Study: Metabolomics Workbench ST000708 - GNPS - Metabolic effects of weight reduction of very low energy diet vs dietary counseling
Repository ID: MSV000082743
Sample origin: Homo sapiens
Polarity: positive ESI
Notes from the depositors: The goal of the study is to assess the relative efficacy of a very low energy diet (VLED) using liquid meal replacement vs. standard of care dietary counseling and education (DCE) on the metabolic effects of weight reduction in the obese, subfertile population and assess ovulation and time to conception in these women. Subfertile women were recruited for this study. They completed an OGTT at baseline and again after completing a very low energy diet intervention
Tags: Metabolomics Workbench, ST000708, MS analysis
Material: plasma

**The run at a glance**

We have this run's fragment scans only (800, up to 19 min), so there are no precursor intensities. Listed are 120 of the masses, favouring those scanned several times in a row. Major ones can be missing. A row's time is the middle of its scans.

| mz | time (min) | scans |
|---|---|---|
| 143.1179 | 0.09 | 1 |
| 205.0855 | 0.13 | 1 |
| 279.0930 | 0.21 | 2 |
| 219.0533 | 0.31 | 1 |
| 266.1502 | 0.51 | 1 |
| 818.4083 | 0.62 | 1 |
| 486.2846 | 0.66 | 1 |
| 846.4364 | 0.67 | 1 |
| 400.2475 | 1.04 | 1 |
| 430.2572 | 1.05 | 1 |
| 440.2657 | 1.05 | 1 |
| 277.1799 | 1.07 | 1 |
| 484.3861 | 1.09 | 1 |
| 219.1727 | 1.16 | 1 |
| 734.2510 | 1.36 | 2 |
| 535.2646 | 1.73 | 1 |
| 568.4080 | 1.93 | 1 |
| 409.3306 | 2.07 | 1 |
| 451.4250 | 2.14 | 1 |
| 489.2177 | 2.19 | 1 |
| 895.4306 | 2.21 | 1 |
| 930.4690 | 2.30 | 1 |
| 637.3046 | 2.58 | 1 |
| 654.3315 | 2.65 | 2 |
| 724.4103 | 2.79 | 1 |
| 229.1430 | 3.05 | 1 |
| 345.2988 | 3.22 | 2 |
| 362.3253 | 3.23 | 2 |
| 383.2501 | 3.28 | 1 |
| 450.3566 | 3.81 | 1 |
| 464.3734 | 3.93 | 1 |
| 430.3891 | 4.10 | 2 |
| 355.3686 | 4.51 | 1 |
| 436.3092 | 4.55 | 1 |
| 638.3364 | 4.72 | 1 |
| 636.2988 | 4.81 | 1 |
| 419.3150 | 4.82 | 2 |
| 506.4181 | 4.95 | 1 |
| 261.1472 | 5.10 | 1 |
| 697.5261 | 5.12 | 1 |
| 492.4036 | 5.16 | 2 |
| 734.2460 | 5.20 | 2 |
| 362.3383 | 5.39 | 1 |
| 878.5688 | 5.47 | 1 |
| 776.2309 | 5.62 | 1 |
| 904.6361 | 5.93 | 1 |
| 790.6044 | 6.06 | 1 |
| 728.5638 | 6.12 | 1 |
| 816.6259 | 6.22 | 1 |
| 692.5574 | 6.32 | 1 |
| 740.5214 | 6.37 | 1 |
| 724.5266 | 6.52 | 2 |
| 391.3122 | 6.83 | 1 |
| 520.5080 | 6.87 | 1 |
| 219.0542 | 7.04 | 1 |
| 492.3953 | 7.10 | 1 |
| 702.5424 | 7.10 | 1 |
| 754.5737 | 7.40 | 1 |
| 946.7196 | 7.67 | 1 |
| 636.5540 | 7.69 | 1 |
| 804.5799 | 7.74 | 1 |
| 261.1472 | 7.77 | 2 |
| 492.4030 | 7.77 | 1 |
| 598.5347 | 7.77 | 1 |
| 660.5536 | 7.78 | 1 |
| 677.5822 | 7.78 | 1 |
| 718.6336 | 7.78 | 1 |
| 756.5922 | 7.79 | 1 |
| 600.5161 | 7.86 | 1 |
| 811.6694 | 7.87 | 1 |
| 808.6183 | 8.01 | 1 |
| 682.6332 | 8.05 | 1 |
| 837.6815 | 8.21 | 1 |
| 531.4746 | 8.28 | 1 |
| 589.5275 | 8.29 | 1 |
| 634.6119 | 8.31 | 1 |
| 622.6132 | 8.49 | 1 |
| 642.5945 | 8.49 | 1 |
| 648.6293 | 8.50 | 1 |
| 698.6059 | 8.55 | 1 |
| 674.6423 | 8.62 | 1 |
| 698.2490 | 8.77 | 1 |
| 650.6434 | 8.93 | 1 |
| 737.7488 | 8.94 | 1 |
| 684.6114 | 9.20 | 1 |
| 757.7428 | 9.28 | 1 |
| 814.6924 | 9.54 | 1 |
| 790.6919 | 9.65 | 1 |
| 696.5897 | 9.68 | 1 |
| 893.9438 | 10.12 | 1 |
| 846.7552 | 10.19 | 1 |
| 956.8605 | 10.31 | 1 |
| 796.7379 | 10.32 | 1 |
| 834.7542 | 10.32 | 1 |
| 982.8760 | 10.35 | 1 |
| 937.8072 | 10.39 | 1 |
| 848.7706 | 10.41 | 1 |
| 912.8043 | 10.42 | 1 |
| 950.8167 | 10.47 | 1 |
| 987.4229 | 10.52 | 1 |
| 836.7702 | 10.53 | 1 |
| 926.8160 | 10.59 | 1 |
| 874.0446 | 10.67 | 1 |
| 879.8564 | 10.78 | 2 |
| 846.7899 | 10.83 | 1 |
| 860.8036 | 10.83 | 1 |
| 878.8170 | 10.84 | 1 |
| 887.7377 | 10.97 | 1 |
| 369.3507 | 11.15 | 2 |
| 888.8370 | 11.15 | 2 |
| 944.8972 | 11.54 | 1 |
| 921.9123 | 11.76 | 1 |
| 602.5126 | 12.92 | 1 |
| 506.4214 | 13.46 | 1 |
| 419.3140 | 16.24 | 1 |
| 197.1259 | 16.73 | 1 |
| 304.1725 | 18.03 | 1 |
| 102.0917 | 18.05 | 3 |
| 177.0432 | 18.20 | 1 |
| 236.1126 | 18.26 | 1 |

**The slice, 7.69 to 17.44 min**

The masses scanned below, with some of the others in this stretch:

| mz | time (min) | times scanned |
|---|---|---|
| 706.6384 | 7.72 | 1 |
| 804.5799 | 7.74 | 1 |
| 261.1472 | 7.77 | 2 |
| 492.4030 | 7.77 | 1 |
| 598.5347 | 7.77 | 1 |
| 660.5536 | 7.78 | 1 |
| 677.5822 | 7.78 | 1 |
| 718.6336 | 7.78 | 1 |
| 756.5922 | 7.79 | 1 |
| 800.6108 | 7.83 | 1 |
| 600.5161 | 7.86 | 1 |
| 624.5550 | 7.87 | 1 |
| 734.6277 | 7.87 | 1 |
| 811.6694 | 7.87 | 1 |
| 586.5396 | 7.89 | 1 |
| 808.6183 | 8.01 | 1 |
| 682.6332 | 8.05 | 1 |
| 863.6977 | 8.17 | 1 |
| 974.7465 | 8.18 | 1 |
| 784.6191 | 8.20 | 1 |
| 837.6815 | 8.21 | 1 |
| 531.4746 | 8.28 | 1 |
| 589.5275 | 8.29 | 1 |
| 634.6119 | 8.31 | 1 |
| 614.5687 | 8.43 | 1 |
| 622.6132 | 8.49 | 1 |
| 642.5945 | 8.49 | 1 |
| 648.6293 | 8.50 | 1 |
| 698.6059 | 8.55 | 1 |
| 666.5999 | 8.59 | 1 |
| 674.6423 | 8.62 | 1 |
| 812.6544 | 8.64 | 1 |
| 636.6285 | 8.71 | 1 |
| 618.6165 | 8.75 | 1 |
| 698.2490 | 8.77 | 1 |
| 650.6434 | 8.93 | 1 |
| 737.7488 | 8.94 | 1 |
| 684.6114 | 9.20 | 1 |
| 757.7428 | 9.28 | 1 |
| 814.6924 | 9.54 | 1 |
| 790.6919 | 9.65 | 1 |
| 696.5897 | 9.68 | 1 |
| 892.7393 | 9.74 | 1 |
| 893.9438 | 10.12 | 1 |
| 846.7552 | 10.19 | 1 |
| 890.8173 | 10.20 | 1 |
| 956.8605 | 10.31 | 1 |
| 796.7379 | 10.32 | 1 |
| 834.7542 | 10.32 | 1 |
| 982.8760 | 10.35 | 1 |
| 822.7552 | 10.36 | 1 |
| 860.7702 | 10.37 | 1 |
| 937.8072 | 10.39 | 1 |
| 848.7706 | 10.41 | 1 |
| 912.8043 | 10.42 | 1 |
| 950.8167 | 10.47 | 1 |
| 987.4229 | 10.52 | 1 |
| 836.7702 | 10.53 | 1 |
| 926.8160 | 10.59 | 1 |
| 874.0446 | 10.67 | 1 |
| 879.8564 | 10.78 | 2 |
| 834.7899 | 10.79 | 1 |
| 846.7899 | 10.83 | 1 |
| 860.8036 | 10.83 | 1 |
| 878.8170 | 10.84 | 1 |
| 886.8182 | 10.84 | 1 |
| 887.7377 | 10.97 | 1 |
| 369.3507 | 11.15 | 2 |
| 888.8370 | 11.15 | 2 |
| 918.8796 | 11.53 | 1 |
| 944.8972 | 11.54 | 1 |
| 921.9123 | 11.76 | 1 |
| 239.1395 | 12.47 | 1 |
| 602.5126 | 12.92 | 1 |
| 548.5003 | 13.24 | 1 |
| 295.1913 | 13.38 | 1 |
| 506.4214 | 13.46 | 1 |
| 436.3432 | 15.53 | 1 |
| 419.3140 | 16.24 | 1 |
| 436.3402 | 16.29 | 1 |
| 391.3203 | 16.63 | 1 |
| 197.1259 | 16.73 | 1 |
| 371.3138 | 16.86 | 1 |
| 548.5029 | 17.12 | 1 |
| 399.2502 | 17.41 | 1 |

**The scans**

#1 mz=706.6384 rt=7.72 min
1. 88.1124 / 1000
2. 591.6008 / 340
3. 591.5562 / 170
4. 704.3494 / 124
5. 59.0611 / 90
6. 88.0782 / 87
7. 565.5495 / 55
Fragments with one fitting formula: 88.1124 C5H14N+, 59.0611 C2H7N2+. No confident formula. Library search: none.

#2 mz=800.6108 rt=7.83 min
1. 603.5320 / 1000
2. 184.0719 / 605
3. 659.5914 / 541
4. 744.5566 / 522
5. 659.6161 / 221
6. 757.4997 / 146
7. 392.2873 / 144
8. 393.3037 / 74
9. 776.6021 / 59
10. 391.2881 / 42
Level 4: C45H87NO8P+.
Peak formulas, by exact mass: m/z 603.5320 C39H71O4+ | m/z 744.5566 C41H79NO8P+

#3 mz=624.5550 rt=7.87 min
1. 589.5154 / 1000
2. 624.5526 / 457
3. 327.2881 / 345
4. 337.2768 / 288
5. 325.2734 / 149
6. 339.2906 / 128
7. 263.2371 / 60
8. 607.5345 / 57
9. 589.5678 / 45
Ion formula C38H74NO5+; adduct and structure open. Confidence 1.00. Likely class: Glycerolipids.
Peak formulas, by exact mass: m/z 263.2371 C18H31O+ | m/z 325.2734 C20H37O3+ | m/z 327.2881 C20H39O3+ | m/z 337.2768 C24H35N+• | m/z 339.2906 C21H39O3+ | m/z 589.5154 C38H69O4+ | m/z 624.5526 C38H74NO5+ (precursor)

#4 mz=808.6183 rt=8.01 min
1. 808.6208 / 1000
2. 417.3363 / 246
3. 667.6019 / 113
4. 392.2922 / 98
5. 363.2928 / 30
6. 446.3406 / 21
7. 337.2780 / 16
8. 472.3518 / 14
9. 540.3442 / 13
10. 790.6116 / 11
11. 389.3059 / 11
Likely formula C47H86NO7P ([M+H]+, ion C47H87NO7P+). Confidence 0.97. Likely class: Glycerophospholipids.
Peak formulas, by exact mass: m/z 363.2928 C26H37N+• | m/z 389.3059 C25H41O3+ | m/z 417.3363 C27H45O3+ | m/z 446.3406 C24H49NO4P+ | m/z 472.3518 C26H51NO4P+ | m/z 540.3442 C29H51NO6P+ | m/z 667.6019 C45H79O3+ | m/z 790.6116 C47H85NO6P+ | m/z 808.6208 C47H87NO7P+ (precursor)

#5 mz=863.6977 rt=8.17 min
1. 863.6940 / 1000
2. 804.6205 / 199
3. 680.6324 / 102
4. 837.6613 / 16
Likely formula C49H97N2O6P ([M+Na]+, ion C49H97N2NaO6P+). Confidence 0.95. Likely class: Sphingolipids.
Peak formulas, by exact mass: m/z 804.6205 C46H88NNaO6P+ | m/z 863.6940 C49H97N2NaO6P+ (precursor)

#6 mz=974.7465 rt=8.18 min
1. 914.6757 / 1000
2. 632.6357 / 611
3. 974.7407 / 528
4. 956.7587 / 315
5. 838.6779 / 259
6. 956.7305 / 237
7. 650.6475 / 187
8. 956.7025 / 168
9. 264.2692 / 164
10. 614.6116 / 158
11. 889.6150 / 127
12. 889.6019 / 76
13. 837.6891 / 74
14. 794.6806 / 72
No confident formula. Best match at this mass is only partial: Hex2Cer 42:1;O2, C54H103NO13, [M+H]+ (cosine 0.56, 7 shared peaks).

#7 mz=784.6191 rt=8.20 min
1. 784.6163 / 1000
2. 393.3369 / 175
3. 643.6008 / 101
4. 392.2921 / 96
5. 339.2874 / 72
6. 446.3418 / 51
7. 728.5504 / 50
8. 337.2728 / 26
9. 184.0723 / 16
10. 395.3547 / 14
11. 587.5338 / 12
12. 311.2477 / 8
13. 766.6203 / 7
Ion formula C45H87NO7P+; adduct and structure open. Confidence 0.99. Likely class: Glycerophospholipids.
Peak formulas, by exact mass: m/z 184.0723 C5H15NO4P+ | m/z 337.2728 C21H37O3+ | m/z 339.2874 C21H39O3+ | m/z 393.3369 C25H45O3+ | m/z 643.6008 C43H79O3+ | m/z 784.6163 C45H87NO7P+ (precursor)

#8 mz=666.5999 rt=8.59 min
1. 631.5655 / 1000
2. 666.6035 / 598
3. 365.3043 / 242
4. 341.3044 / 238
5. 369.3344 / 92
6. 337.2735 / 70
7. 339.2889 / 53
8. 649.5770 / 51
Level 3: DG 38:2 | C41H76O5 | [M+NH4]+.
Peak formulas, by exact mass: m/z 337.2735 C21H37O3+ | m/z 339.2889 C21H39O3+ | m/z 341.3044 C21H41O3+ | m/z 365.3043 C23H41O3+ | m/z 369.3344 C23H45O3+ | m/z 631.5655 C41H75O4+ | m/z 649.5770 C41H77O5+ | m/z 666.6035 C41H80NO5+ (precursor)

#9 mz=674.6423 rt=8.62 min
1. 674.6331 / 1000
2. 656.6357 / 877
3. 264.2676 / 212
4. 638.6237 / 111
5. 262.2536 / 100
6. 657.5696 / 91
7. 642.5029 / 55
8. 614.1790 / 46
Ranked ion formulas (unconfirmed): C44H84NO3+, score 0.76. Assuming C44H84NO3+: fragment formulas: 656.6357 C44H82NO2+, 638.6237 C44H80NO+, 264.2676 C18H34N+, 262.2536 C18H32N+. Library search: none.

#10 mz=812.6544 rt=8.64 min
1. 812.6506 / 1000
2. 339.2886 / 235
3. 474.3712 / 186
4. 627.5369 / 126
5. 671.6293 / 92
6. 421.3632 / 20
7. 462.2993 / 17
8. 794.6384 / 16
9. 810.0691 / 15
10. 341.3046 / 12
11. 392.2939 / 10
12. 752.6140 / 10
Tentatively the lipid PE O-42:3 (C47H90NO7P, [M+H]+). Confidence 0.54.
Peak formulas, by exact mass: m/z 339.2886 C21H39O3+ | m/z 341.3046 C21H41O3+ | m/z 462.2993 C23H45NO6P+ | m/z 474.3712 C26H53NO4P+ | m/z 671.6293 C45H83O3+ | m/z 794.6384 C47H89NO6P+ | m/z 812.6506 C47H91NO7P+ (precursor)

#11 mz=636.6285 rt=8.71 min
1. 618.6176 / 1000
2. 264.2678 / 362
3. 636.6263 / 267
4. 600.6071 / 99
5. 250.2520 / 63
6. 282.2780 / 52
Cer 18:1;O2/23:0, C41H81NO3, [M+H]+; ceramide by its class-specific fragments.
Peak formulas, by exact mass: m/z 250.2520 C17H32N+ | m/z 264.2678 C18H34N+ | m/z 282.2780 C18H36NO+ | m/z 600.6071 C41H78NO+ | m/z 618.6176 C41H80NO2+ | m/z 636.6263 C41H82NO3+ (precursor)

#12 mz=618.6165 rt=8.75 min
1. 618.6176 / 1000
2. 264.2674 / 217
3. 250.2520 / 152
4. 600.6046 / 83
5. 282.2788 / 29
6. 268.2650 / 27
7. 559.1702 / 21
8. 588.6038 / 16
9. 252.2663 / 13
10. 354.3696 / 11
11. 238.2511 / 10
Appears at about the same time as scan 11, and the two masses fit one molecule, C41H81NO3, as [M+H]+ there and [M+H-H2O]+ here. The ion is then C41H80NO2+.
Peak formulas, by exact mass: m/z 238.2511 C16H32N+ | m/z 250.2520 C17H32N+ | m/z 264.2674 C18H34N+ | m/z 282.2788 C18H36NO+ | m/z 588.6038 C40H78NO+ | m/z 600.6046 C41H78NO+ | m/z 618.6176 C41H80NO2+ (precursor)

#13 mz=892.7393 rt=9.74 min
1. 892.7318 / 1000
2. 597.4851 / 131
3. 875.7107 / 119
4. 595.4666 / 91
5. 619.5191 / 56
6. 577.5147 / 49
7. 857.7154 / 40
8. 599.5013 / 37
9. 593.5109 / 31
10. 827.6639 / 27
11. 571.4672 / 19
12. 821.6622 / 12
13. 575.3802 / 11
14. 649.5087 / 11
Ion formula C57H98NO6+; adduct and structure open. Confidence 0.99. Likely class: Glycerolipids.
Peak formulas, by exact mass: m/z 577.5147 C37H69O4+ | m/z 593.5109 C37H69O5+ | m/z 597.4851 C39H65O4+ | m/z 599.5013 C39H67O4+ | m/z 619.5191 C38H69NO5+• | m/z 821.6622 C53H89O6+ | m/z 875.7107 C57H95O6+ | m/z 892.7318 C57H98NO6+ (precursor)

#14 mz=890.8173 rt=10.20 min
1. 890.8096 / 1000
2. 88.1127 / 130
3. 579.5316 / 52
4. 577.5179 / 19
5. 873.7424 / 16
Ion formula C56H108NO6+; adduct and structure open. Confidence 0.98. Likely class: Glycerolipids.
Peak formulas, by exact mass: m/z 577.5179 C37H69O4+ | m/z 579.5316 C37H71O4+ | m/z 890.8096 C56H108NO6+ (precursor)

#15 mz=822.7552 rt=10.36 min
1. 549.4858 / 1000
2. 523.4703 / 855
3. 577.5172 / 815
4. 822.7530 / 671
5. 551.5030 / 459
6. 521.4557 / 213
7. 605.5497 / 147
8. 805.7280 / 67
Lipid: TG 48:1 (C51H96O6, [M+NH4]+). Sum composition; the individual chains are not resolved.
Peak formulas, by exact mass: m/z 521.4557 C33H61O4+ | m/z 523.4703 C33H63O4+ | m/z 549.4858 C35H65O4+ | m/z 551.5030 C35H67O4+ | m/z 577.5172 C37H69O4+ | m/z 605.5497 C39H73O4+ | m/z 805.7280 C51H97O6+ | m/z 822.7530 C51H100NO6+ (precursor)

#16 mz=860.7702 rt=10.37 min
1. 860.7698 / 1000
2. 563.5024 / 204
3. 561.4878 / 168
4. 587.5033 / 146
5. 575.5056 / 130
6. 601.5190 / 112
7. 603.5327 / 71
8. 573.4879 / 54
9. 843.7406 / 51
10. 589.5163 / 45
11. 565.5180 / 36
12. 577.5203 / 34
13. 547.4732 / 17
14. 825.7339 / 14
triacylglycerol; TG 51:3; C54H98O6; [M+NH4]+.
Peak formulas, by exact mass: m/z 547.4732 C35H63O4+ | m/z 561.4878 C36H65O4+ | m/z 563.5024 C36H67O4+ | m/z 565.5180 C36H69O4+ | m/z 573.4879 C37H65O4+ | m/z 575.5056 C37H67O4+ | m/z 577.5203 C37H69O4+ | m/z 587.5033 C38H67O4+ | m/z 589.5163 C38H69O4+ | m/z 601.5190 C39H69O4+ | m/z 603.5327 C39H71O4+ | m/z 825.7339 C54H97O5+ | m/z 843.7406 C54H99O6+ | m/z 860.7698 C54H102NO6+ (precursor)

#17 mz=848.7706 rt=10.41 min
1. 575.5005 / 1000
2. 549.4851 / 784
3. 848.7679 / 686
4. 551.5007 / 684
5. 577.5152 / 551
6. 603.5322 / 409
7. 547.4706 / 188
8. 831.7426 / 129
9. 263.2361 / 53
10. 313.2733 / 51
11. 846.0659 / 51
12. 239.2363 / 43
triacylglycerol; TG 50:2; C53H98O6; [M+NH4]+.
Peak formulas, by exact mass: m/z 239.2363 C16H31O+ | m/z 263.2361 C18H31O+ | m/z 313.2733 C19H37O3+ | m/z 547.4706 C35H63O4+ | m/z 549.4851 C35H65O4+ | m/z 551.5007 C35H67O4+ | m/z 575.5005 C37H67O4+ | m/z 577.5152 C37H69O4+ | m/z 603.5322 C39H71O4+ | m/z 831.7426 C53H99O6+ | m/z 848.7679 C53H102NO6+ (precursor)

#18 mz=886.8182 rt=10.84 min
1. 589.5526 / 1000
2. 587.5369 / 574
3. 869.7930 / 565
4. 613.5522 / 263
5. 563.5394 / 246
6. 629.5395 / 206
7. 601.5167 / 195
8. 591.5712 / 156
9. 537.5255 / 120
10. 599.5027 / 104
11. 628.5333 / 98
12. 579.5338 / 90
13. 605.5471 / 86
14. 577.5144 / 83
Ion formula C57H108NO5+; adduct and structure open. Confidence 0.98. Likely class: Glycerolipids.
Peak formulas, by exact mass: m/z 563.5394 C37H71O3+ | m/z 579.5338 C37H71O4+ | m/z 587.5369 C39H71O3+ | m/z 589.5526 C39H73O3+ | m/z 591.5712 C39H75O3+ | m/z 601.5167 C39H69O4+ | m/z 605.5471 C39H73O4+ | m/z 613.5522 C41H73O3+ | m/z 629.5395 C40H71NO4+• | m/z 869.7930 C57H105O5+

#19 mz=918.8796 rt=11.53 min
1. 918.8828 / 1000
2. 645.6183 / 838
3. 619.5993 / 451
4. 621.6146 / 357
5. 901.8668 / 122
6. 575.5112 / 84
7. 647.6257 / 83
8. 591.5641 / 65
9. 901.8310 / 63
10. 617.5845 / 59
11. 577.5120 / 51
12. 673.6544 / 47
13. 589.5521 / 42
Ion formula probably C59H116NO5+.
Peak formulas, by exact mass: m/z 589.5521 C39H73O3+ | m/z 617.5845 C41H77O3+ | m/z 619.5993 C41H79O3+ | m/z 621.6146 C41H81O3+ | m/z 645.6183 C43H81O3+ | m/z 918.8828 C59H116NO5+ (precursor)

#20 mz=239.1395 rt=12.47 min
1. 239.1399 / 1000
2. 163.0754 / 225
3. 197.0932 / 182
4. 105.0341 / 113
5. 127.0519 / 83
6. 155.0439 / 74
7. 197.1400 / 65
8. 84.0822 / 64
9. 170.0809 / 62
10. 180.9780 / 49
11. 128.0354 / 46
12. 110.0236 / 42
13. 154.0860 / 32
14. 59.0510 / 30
Mass differences fit C3H6 to 197.0932. Fragments with one fitting formula: 155.0439 C6H7N2O3+, 110.0236 C5H4NO2+. No confident formula. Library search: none.

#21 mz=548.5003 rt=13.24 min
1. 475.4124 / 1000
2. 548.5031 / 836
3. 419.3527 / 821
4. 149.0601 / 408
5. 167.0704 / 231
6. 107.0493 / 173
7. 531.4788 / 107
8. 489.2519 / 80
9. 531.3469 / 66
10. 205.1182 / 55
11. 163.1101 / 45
[M+NH4]+ of C35H62O3; probably Irganox 1076, CCCCCCCCCCCCCCCCCCOC(=O)CCc1cc(C(C)(C)C)c(O)c(C(C)(C)C)c1 or a near isomer. Confidence 0.87. Likely class: Fatty Acyls.
Chance of each structure for C35H62O3 [M+NH4]+: Irganox 1076, CCCCCCCCCCCCCCCCCCOC(=O)CCc1cc(C(C)(C)C)c(O)c(C(C)(C)C)c1 0.39 | octadecyl 3-(2,3-ditert-butyl-4-hydroxyphenyl)propanoate, CCCCCCCCCCCCCCCCCCOC(=O)CCc1ccc(O)c(C(C)(C)C)c1C(C)(C)C 0.03 | other 0.58
Peak formulas, by exact mass: m/z 107.0493 C7H7O+ | m/z 149.0601 C9H9O2+ | m/z 167.0704 C9H11O3+ | m/z 419.3527 C27H47O3+ | m/z 475.4124 C31H55O3+ | m/z 531.4788 C35H63O3+ | m/z 548.5031 C35H66NO3+ (precursor)

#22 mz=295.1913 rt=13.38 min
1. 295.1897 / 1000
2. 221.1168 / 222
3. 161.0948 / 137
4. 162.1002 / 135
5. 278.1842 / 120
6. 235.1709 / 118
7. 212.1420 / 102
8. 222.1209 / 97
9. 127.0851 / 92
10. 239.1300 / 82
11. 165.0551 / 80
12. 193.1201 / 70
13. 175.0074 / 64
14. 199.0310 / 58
Ion formula probably C17H27O4+.

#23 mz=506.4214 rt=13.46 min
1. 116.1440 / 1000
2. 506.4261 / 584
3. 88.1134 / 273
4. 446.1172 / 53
Fragments with one fitting formula: 116.1440 C7H18N+. Ranked ion formulas (unconfirmed): C31H56NO4+, score 0.32. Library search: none.

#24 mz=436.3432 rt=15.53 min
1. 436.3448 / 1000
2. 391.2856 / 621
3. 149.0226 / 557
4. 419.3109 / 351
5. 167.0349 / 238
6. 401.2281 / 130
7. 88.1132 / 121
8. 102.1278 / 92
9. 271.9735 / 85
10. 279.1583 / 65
Mass differences fit C2H7N to 391.2856. Fragments with one fitting formula: 102.1278 C6H16N+. No confident formula. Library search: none.

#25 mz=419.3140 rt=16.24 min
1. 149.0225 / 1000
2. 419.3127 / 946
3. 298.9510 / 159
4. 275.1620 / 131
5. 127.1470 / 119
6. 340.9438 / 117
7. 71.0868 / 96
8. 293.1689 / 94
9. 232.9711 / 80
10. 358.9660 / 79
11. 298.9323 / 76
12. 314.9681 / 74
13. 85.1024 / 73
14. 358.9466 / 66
Likely formula C26H42O4 ([M+H]+, ion C26H43O4+). Confidence 0.90. Likely class: Benzene and substituted derivatives.
Chance of each structure for C26H42O4 [M+H]+: Diisononyl phthalate, CC(C)CCCCCCOC(=O)c1ccccc1C(=O)OCCCCCCC(C)C 0.28 | Dinonyl phthalate, CCCCCCCCCOC(=O)c1ccccc1C(=O)OCCCCCCCCC 0.07 | bis(4,5-dimethylheptyl) benzene-1,2-dicarboxylate, CCC(C)C(C)CCCOC(=O)c1ccccc1C(=O)OCCCC(C)C(C)CC 0.06 | Octyl decyl phthalate, CCCCCCCCCCOC(=O)c1ccccc1C(=O)OCCCCCCCC 0.05 | bis(5-ethylheptyl) benzene-1,2-dicarboxylate, CCC(CC)CCCCOC(=O)c1ccccc1C(=O)OCCCCC(CC)CC 0.04 | other 0.50
Peak formulas, by exact mass: m/z 127.1470 C9H19+ | m/z 149.0225 C8H5O3+ | m/z 419.3127 C26H43O4+ (precursor)

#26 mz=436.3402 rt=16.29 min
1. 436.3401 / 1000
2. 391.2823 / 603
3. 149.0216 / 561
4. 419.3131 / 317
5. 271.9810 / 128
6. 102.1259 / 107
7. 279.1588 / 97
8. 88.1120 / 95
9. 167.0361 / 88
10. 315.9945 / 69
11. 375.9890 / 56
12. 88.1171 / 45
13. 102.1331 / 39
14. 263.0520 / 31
Mass differences fit NH3 to 419.3131, C2H7N to 391.2823. Fragments with one fitting formula: 88.1120 C5H14N+. No confident formula. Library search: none.

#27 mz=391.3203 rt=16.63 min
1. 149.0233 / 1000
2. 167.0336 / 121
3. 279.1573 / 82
Ion formula probably C25H43O3+. The call may need more than this one scan.

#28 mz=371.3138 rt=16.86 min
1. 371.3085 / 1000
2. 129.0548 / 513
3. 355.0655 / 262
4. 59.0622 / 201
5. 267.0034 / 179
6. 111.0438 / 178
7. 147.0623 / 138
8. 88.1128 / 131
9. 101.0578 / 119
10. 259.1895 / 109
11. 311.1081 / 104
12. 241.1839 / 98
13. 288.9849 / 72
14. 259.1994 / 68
Fragments with one fitting formula: 129.0548 C6H9O3+, 88.1128 C5H14N+. No confident formula. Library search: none.

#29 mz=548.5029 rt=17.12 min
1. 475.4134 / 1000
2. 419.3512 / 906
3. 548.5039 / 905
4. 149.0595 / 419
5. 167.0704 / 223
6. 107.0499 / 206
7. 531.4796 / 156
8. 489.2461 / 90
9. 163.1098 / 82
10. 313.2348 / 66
[M+NH4]+ of C35H62O3; probably Irganox 1076, CCCCCCCCCCCCCCCCCCOC(=O)CCc1cc(C(C)(C)C)c(O)c(C(C)(C)C)c1 or a near isomer. Confidence 0.87. Likely class: Fatty Acyls.
Chance of each structure for C35H62O3 [M+NH4]+: Irganox 1076, CCCCCCCCCCCCCCCCCCOC(=O)CCc1cc(C(C)(C)C)c(O)c(C(C)(C)C)c1 0.39 | octadecyl 3-(2,3-ditert-butyl-4-hydroxyphenyl)propanoate, CCCCCCCCCCCCCCCCCCOC(=O)CCc1ccc(O)c(C(C)(C)C)c1C(C)(C)C 0.03 | other 0.58
Peak formulas, by exact mass: m/z 107.0499 C7H7O+ | m/z 149.0595 C9H9O2+ | m/z 167.0704 C9H11O3+ | m/z 419.3512 C27H47O3+ | m/z 475.4134 C31H55O3+ | m/z 548.5039 C35H66NO3+ (precursor)

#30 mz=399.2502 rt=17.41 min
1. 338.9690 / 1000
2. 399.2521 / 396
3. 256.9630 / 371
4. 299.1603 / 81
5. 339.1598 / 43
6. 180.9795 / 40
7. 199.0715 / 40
Ion formula probably C18H40O7P+. Some main peaks are unassigned, so the spectrum may be mixed.

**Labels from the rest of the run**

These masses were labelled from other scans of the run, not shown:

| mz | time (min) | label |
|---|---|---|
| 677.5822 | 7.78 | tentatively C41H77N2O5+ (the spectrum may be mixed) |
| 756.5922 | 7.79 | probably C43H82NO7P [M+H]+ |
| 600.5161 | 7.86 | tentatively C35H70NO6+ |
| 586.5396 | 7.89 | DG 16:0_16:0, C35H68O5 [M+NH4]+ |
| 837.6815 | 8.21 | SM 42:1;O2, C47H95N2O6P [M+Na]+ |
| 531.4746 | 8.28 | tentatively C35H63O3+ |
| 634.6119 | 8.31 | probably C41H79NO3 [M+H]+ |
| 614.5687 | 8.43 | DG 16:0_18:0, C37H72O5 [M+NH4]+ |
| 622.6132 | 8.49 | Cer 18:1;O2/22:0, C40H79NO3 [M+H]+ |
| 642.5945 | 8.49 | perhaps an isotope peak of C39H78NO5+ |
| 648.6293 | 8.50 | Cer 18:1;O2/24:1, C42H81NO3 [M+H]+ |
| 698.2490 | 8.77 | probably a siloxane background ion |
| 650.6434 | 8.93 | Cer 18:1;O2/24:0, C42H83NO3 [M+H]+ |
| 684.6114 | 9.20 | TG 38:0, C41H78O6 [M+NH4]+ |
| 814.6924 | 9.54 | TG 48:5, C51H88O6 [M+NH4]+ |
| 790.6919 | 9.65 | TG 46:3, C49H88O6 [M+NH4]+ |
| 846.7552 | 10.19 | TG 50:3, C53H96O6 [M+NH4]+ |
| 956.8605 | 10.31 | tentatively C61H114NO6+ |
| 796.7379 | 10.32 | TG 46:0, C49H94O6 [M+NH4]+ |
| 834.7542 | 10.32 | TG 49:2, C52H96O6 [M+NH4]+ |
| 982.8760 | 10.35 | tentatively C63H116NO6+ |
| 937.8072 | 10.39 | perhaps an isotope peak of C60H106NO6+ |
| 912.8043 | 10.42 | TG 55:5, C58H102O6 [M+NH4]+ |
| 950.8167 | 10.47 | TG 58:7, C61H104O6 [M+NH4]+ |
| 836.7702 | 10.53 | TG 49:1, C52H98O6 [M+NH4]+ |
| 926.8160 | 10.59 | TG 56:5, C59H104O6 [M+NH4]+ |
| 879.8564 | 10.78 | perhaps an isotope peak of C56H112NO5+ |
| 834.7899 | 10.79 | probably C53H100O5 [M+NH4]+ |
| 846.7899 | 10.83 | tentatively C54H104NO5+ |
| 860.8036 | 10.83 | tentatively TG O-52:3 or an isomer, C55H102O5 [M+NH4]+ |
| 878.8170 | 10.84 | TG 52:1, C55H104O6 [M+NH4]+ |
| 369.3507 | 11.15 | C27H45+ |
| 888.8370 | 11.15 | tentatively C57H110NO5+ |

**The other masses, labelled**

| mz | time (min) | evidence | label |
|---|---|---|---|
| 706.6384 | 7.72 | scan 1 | unknown |
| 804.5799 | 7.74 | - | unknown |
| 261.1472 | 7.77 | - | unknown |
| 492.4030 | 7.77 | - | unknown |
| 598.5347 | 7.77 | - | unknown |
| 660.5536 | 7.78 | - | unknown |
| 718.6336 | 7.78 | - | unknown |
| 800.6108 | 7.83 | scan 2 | C45H87NO8P+ |
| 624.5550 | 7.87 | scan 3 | C38H74NO5+ |
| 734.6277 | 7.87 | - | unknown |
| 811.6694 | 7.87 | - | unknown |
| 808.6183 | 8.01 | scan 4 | probably C47H86NO7P [M+H]+ |
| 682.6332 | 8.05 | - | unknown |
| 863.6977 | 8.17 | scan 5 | probably C49H97N2O6P [M+Na]+ |
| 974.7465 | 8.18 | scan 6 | unknown |
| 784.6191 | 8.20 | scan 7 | C45H87NO7P+ |
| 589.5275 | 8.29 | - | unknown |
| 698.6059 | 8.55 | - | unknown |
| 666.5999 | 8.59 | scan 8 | DG 38:2, C41H76O5 [M+NH4]+ |
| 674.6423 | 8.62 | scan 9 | unknown |
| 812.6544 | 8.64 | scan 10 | tentatively PE O-42:3, C47H90NO7P [M+H]+ |
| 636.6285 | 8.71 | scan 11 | Cer 18:1;O2/23:0, C41H81NO3 [M+H]+ |
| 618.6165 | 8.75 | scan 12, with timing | probably [M+H-H2O]+ of the molecule that gives 636.6285 (Cer 18:1;O2/23:0) |
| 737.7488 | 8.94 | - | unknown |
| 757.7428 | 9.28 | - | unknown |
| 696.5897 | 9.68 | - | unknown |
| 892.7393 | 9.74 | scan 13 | C57H98NO6+ |
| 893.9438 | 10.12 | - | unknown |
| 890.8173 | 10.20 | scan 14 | C56H108NO6+ |
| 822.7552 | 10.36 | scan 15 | TG 48:1, C51H96O6 [M+NH4]+ |
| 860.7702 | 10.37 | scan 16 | TG 51:3, C54H98O6 [M+NH4]+ |
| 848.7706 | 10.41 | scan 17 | TG 50:2, C53H98O6 [M+NH4]+ |
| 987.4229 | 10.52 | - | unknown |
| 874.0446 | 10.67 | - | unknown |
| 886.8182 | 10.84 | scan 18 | C57H108NO5+ |
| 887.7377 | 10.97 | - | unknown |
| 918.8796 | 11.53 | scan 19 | tentatively C59H116NO5+ |
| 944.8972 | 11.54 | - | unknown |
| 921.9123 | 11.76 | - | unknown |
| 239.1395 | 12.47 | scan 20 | unknown |
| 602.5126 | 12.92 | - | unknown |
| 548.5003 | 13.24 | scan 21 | likely Irganox 1076 or an isomer, C35H62O3 [M+NH4]+, usually a lab contaminant |
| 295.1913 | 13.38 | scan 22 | tentatively C17H27O4+ |
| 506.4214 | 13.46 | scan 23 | unknown |
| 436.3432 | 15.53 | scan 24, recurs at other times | unknown (perhaps background, or a peak's tail) |
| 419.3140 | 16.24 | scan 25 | probably C26H42O4 [M+H]+ |
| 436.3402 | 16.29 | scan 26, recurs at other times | unknown (perhaps background, or a peak's tail) |
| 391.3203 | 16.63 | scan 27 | tentatively C25H43O3+ |
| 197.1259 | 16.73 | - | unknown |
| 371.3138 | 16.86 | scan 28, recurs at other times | unknown (perhaps background, or a peak's tail) |
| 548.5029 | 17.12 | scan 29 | likely Irganox 1076 or an isomer, C35H62O3 [M+NH4]+, usually a lab contaminant |
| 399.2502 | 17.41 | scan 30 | tentatively C18H40O7P+ (the spectrum may be mixed) |

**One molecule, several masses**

- At 8.71 min, 2 masses probably come from one molecule, Cer 18:1;O2/23:0 (C41H81NO3): 636.6285 [M+H]+ and 618.6165 [M+H-H2O]+.